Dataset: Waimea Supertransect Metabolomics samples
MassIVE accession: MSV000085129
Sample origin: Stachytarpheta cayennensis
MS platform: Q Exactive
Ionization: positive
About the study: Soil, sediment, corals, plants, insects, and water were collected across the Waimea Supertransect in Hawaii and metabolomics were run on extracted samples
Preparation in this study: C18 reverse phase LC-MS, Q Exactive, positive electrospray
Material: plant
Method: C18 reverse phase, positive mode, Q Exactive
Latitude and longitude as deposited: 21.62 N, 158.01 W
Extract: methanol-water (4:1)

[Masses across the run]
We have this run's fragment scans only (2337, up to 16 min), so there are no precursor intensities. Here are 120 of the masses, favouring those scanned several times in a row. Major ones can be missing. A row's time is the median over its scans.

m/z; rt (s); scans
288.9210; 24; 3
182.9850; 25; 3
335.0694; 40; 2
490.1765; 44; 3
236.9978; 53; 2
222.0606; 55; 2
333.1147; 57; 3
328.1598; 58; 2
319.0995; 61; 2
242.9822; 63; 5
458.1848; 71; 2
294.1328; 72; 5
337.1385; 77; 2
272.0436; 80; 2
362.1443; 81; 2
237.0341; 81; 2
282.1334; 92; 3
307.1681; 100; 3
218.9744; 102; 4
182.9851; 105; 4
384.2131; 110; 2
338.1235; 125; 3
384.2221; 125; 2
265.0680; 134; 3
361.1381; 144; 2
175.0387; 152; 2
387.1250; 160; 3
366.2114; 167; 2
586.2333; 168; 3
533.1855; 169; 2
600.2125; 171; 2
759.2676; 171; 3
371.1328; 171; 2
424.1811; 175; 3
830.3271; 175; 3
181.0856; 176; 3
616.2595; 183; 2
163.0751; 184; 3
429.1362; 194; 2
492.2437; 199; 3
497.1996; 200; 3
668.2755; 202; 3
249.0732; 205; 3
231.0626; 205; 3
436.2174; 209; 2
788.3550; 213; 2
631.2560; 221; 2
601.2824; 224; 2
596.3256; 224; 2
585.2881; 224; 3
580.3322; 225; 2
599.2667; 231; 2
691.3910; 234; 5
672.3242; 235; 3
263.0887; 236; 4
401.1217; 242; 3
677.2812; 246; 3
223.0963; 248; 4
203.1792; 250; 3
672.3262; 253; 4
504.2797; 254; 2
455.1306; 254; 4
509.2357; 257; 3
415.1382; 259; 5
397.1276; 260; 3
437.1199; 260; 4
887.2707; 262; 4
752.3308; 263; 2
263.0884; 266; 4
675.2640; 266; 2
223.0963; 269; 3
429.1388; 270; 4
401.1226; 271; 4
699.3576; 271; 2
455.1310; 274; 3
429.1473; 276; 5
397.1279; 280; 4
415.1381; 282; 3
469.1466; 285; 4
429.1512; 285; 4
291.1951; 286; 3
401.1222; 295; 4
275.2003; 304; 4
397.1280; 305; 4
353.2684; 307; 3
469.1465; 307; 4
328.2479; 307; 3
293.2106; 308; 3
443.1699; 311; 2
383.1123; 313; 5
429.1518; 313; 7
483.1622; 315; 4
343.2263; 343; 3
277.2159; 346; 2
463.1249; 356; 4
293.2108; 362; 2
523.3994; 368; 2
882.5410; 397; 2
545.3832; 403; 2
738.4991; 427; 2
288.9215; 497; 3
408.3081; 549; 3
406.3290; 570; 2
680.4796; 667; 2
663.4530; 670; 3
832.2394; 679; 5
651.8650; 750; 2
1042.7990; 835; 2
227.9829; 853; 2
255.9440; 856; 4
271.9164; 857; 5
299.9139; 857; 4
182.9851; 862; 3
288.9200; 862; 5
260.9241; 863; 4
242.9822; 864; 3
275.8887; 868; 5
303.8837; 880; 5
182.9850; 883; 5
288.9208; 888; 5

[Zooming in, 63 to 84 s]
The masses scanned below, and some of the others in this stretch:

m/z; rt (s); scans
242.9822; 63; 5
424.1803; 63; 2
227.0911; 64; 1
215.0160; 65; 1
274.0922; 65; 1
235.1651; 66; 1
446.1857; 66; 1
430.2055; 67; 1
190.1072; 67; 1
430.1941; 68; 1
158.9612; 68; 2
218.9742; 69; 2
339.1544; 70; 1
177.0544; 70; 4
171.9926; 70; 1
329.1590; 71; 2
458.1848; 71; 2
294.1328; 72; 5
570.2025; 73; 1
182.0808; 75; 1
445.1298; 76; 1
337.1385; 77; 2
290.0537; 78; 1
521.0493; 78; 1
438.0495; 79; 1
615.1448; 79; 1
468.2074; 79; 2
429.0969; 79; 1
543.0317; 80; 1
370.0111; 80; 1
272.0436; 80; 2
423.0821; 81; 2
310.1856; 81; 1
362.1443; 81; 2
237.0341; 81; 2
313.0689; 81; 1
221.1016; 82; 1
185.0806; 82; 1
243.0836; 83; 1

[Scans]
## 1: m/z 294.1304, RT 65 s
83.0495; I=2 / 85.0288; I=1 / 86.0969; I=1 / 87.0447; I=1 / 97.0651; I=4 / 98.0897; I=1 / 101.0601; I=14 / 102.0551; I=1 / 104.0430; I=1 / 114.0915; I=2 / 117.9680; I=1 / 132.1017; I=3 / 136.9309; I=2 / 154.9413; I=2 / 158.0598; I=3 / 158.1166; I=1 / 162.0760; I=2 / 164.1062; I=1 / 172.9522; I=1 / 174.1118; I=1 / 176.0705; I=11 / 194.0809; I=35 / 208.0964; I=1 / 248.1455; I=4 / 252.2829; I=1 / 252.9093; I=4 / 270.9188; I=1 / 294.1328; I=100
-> Small ions: 162.0760 C6H12NO4+, 132.1017 C6H14NO2+, 101.0601 C5H9O2+, 97.0651 C6H9O+, 83.0495 C5H7O+.

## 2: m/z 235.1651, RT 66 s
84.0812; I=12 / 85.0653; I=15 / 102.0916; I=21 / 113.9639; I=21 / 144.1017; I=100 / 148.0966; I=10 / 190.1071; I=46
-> Likely formula C10H19NO4 ([M+NH4]+, ion C10H23N2O4+). Confidence 0.84. Class: Carboxylic acids and derivatives.
Peaks:
- 84.0812 C5H10N+
- 85.0653 C5H9O+
- 102.0916 C5H12NO+
- 144.1017 C7H14NO2+ (loss of C3H9NO2)
- 148.0966 C6H14NO3+ (loss of C4H9NO)
- 190.1071 C8H16NO4+ (loss of C2H7N)

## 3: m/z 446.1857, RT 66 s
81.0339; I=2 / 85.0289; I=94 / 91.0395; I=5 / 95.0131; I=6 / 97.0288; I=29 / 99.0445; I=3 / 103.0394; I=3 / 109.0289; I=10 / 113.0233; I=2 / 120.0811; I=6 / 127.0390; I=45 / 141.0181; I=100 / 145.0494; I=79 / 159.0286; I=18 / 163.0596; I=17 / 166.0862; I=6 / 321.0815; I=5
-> Likely formula C16H28O13 ([M+NH4]+, ion C16H32NO13+). Confidence 0.97.
Peaks:
- 85.0289 C4H5O2+
- 91.0395 C3H7O3+
- 95.0131 C5H3O2+
- 97.0288 C5H5O2+
- 109.0289 C6H5O2+
- 127.0390 C6H7O3+
- 141.0181 C6H5O4+
- 145.0494 C6H9O4+
- 159.0286 C6H7O5+
- 163.0596 C6H11O5+
- 166.0862 C9H12NO2+

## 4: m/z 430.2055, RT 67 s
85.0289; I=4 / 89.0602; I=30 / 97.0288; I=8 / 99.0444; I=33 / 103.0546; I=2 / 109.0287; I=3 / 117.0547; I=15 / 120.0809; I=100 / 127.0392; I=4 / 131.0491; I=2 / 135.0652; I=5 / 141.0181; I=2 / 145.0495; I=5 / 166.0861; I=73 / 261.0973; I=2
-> Small ions: 120.0809 C8H10N+, 117.0547 C5H9O3+, 99.0444 C5H7O2+, 97.0288 C5H5O2+, 89.0602 C4H9O2+. Formula candidates: C20H32NO9+, score 0.31.

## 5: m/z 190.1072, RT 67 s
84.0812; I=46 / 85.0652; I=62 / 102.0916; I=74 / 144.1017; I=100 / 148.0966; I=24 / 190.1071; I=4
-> The ion is C8H16NO4+. Confidence 1.00.
Peaks:
- 84.0812 C5H10N+
- 85.0652 C5H9O+
- 102.0916 C5H12NO+ (loss of C3H4O3)
- 144.1017 C7H14NO2+ (loss of CH2O2)
- 148.0966 C6H14NO3+ (loss of C2H2O)
- 190.1071 precursor

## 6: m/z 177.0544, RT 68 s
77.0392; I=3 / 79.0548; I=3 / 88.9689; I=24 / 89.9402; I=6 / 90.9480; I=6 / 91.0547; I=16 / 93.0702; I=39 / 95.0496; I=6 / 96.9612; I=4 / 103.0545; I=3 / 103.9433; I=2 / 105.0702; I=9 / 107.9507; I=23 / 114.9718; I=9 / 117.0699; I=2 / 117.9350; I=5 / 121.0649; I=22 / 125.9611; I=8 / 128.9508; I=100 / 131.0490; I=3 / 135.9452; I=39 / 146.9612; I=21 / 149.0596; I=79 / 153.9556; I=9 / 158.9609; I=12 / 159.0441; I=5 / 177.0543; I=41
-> Best ion formula, uncertain: C10H9O3+. Some main peaks are unassigned, so the spectrum may be mixed.

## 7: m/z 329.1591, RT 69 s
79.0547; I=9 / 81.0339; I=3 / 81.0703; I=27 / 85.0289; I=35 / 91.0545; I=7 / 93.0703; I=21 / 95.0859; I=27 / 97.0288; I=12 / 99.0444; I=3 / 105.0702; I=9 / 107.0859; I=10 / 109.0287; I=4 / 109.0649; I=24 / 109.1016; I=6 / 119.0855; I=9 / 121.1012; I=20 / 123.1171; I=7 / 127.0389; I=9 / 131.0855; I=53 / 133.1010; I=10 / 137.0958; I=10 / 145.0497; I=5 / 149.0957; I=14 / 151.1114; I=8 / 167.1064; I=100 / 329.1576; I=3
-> The ion is C16H25O7+. Confidence 1.00.
Peaks:
- 79.0547 C6H7+
- 81.0703 C6H9+
- 85.0289 C4H5O2+
- 91.0545 C7H7+
- 93.0703 C7H9+
- 95.0859 C7H11+
- 97.0288 C5H5O2+
- 105.0702 C8H9+
- 107.0859 C8H11+
- 109.0649 C7H9O+
- 109.1016 C8H13+
- 119.0855 C9H11+
- 121.1012 C9H13+
- 123.1171 C9H15+
- 127.0389 C6H7O3+
- 131.0855 C10H11+
- 133.1010 C10H13+
- 137.0958 C9H13O+
- 145.0497 C6H9O4+
- 149.0957 C10H13O+
- 151.1114 C10H15O+
- 167.1064 C10H15O2+
- 329.1576 precursor

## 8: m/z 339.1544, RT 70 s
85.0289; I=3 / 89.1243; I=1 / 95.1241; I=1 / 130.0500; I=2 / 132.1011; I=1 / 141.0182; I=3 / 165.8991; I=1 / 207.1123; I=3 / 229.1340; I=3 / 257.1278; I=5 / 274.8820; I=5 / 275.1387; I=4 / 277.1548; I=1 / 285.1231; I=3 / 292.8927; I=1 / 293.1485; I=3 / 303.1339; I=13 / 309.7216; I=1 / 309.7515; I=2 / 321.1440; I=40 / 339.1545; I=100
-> Likely formula C16H22N2O6 ([M+H]+, ion C16H23N2O6+). Confidence 0.71.
Peaks:
- 85.0289 C4H5O2+
- 130.0500 C5H8NO3+
- 141.0182 C6H5O4+
- 207.1123 C11H15N2O2+
- 229.1340 C14H17N2O+
- 257.1278 C15H17N2O2+
- 275.1387 C15H19N2O3+ (loss of CH2O2 + H2O)
- 285.1231 C16H17N2O3+ (loss of 3 H2O)
- 303.1339 C16H19N2O4+ (loss of 2 H2O)
- 321.1440 C16H21N2O5+ (loss of H2O)
- 339.1545 precursor

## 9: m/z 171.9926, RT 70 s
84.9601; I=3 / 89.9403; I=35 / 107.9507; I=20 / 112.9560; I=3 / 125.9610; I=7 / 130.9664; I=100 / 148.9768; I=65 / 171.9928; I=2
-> Likely inorganic or metal-containing ion. Confidence 0.80.

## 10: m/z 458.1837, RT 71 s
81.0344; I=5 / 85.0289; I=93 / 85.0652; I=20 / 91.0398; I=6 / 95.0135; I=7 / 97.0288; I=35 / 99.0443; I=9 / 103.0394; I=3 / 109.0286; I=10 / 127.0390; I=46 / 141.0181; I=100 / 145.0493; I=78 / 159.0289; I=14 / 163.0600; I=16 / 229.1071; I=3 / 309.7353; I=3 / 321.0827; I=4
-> Small ions: 163.0600 C6H11O5+, 159.0289 C6H7O5+, 145.0493 C6H9O4+, 141.0181 C6H5O4+, 127.0390 C6H7O3+, 109.0286 C6H5O2+, 99.0443 C5H7O2+, 97.0288 C5H5O2+, 85.0652 C5H9O+, 85.0289 C4H5O2+. Formula candidates: C15H33NNaO13+, score 0.12.

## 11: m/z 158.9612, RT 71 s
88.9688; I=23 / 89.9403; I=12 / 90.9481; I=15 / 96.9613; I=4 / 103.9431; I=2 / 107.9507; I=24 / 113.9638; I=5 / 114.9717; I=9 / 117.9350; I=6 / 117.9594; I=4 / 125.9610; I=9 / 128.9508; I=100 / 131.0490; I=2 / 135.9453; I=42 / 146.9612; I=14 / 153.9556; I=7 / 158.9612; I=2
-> Likely inorganic or metal-containing ion. Confidence 0.80.

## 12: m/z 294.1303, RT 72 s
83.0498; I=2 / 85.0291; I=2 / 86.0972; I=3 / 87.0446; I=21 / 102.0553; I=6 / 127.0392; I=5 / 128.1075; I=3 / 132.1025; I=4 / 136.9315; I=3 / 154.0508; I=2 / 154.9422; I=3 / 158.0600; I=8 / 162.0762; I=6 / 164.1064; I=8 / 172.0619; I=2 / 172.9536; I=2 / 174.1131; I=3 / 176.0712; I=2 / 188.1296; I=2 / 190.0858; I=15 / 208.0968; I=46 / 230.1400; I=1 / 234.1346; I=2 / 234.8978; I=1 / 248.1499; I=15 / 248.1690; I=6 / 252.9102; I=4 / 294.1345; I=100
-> Small ions: 174.1131 C8H16NO3+, 162.0762 C6H12NO4+, 132.1025 C6H14NO2+, 128.1075 C7H14NO+, 127.0392 C6H7O3+, 102.0553 C4H8NO2+, 87.0446 C4H7O2+.

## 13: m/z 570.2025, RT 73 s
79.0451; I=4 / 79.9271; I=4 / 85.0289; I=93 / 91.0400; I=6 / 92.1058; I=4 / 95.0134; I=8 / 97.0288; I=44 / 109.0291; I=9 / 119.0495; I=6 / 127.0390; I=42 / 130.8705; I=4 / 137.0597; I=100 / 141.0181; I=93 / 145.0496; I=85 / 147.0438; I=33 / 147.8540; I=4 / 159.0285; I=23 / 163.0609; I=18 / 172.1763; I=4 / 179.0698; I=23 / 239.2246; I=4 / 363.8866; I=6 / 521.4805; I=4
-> Likely formula C22H32O16 ([M+NH4]+, ion C22H36NO16+). Confidence 0.98.
Peaks:
- 85.0289 C4H5O2+
- 91.0400 C3H7O3+
- 95.0134 C5H3O2+
- 97.0288 C5H5O2+
- 109.0291 C6H5O2+
- 119.0495 C8H7O+
- 127.0390 C6H7O3+
- 137.0597 C8H9O2+
- 141.0181 C6H5O4+
- 145.0496 C6H9O4+
- 147.0438 C9H7O2+
- 159.0285 C6H7O5+
- 163.0609 C6H11O5+
- 179.0698 C10H11O3+

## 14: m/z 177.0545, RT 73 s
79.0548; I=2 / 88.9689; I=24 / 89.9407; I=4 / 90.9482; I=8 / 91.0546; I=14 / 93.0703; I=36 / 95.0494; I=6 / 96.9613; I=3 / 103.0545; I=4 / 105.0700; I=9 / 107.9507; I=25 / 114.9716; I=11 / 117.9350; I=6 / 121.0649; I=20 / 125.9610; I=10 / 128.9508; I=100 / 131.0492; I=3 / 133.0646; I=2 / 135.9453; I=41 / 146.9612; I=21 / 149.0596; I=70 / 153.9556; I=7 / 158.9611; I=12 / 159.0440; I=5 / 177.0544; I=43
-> Best ion formula, uncertain: C10H9O3+. Some main peaks are unassigned, so the spectrum may be mixed.

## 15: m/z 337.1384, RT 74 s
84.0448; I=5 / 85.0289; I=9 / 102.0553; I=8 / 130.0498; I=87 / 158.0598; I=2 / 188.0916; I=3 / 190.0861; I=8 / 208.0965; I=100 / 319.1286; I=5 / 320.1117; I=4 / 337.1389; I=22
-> Best ion formula, uncertain: C16H21N2O6+. Confidence 0.81.
Peaks:
- 84.0448 C4H6NO+
- 85.0289 C4H5O2+
- 102.0553 C4H8NO2+
- 130.0498 C5H8NO3+
- 190.0861 C11H12NO2+
- 208.0965 C11H14NO3+
- 319.1286 C16H19N2O5+ (loss of H2O)
- 337.1389 precursor

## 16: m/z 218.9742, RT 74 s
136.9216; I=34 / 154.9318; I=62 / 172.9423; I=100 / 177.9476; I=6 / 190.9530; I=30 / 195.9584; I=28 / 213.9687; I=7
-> Likely inorganic or metal-containing ion. Confidence 0.80.

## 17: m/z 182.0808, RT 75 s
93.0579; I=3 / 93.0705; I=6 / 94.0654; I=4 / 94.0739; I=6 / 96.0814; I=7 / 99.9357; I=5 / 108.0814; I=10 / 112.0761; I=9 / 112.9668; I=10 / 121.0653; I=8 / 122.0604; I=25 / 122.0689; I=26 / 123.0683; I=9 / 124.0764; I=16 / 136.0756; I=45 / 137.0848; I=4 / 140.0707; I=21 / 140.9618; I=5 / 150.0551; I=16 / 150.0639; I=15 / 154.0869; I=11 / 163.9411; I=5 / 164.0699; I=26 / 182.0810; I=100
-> Likely formula C9H11NO3 ([M+H]+, ion C9H12NO3+). Confidence 0.75.
Peaks:
- 93.0705 C7H9+ (loss of C2H3NO3)
- 94.0654 C6H8N+ (loss of C3H4O3)
- 96.0814 C6H10N+ (loss of C3H2O3)
- 108.0814 C7H10N+ (loss of C2H2O3)
- 112.0761 C6H10NO+ (loss of C3H2O2)
- 121.0653 C8H9O+ (loss of CH3NO2)
- 122.0604 C7H8NO+ (loss of C2H4O2)
- 123.0683 C7H9NO+•
- 124.0764 C7H10NO+ (loss of C2H2O2)
- 136.0756 C8H10NO+ (loss of CH2O2)
- 140.0707 C7H10NO2+ (loss of C2H2O)
- 150.0551 C8H8NO2+ (loss of CH4O)
- 154.0869 C8H12NO2+ (loss of CO)
- 164.0699 C9H10NO2+ (loss of H2O)
- 182.0810 precursor

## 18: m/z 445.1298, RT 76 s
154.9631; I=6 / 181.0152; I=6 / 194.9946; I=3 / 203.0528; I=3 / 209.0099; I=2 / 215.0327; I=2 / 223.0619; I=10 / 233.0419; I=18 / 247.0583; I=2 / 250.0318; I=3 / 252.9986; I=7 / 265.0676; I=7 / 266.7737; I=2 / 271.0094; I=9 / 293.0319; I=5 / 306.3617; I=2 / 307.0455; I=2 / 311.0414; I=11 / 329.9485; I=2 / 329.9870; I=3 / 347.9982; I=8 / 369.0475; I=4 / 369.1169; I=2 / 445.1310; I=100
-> [M+Na]+ of C17H26O12; probably Lamiide, COC(=O)C1=COC(OC2OC(CO)C(O)C(O)C2O)C2C1(O)CC(O)C2(C)O or a near isomer.

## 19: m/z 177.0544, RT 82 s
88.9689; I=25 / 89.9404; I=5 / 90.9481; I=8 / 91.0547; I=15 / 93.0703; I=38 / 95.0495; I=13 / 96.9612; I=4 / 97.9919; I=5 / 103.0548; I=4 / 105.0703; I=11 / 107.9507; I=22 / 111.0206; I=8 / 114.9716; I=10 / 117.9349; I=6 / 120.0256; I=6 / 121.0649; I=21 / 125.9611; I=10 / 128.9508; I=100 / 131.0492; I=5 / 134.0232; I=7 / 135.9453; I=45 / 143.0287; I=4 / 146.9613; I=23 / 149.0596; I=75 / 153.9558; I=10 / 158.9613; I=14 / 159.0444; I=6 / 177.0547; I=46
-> Best ion formula, uncertain: C10H9O3+. Some main peaks are unassigned, so the spectrum may be mixed.

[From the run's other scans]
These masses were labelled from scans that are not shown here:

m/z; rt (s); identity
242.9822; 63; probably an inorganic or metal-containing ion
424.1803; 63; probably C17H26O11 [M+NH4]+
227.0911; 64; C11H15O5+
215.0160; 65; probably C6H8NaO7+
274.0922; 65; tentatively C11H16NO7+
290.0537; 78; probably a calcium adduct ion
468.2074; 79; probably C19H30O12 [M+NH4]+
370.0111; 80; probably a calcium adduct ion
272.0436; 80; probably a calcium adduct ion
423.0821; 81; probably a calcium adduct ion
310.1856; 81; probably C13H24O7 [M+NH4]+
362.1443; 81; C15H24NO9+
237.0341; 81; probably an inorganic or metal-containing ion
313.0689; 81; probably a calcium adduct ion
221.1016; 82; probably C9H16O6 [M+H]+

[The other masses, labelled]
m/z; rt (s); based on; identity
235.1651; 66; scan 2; probably C10H19NO4 [M+NH4]+
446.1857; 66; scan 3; probably C16H28O13 [M+NH4]+
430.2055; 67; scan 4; unlabelled
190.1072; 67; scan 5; C8H16NO4+
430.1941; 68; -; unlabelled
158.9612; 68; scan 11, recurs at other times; probably an inorganic or metal-containing ion (perhaps background, or a peak's tail)
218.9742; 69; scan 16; probably an inorganic or metal-containing ion
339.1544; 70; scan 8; probably C16H22N2O6 [M+H]+
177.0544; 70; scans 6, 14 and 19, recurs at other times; tentatively C10H9O3+ (the spectrum may be mixed) (perhaps background, or a peak's tail)
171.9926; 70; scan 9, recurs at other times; probably an inorganic or metal-containing ion (perhaps background, or a peak's tail)
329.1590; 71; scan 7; C16H25O7+
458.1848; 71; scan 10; unlabelled
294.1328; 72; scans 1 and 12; unlabelled
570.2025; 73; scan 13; probably C22H32O16 [M+NH4]+
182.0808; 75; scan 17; probably C9H11NO3 [M+H]+
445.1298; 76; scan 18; likely Lamiide or an isomer, C17H26O12 [M+Na]+
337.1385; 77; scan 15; tentatively C16H21N2O6+
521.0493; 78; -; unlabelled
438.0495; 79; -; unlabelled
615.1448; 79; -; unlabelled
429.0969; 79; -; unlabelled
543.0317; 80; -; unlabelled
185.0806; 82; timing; probably [M+H-2H2O]+ of the molecule that gives 221.1016 (C9H16O6)
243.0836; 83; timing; probably [M+Na]+ of the molecule that gives 221.1016 (C9H16O6)

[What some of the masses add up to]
- At 82 s, 3 masses probably come from one molecule, C9H16O6: 221.1016 [M+H]+, 243.0836 [M+Na]+ and 185.0806 [M+H-2H2O]+.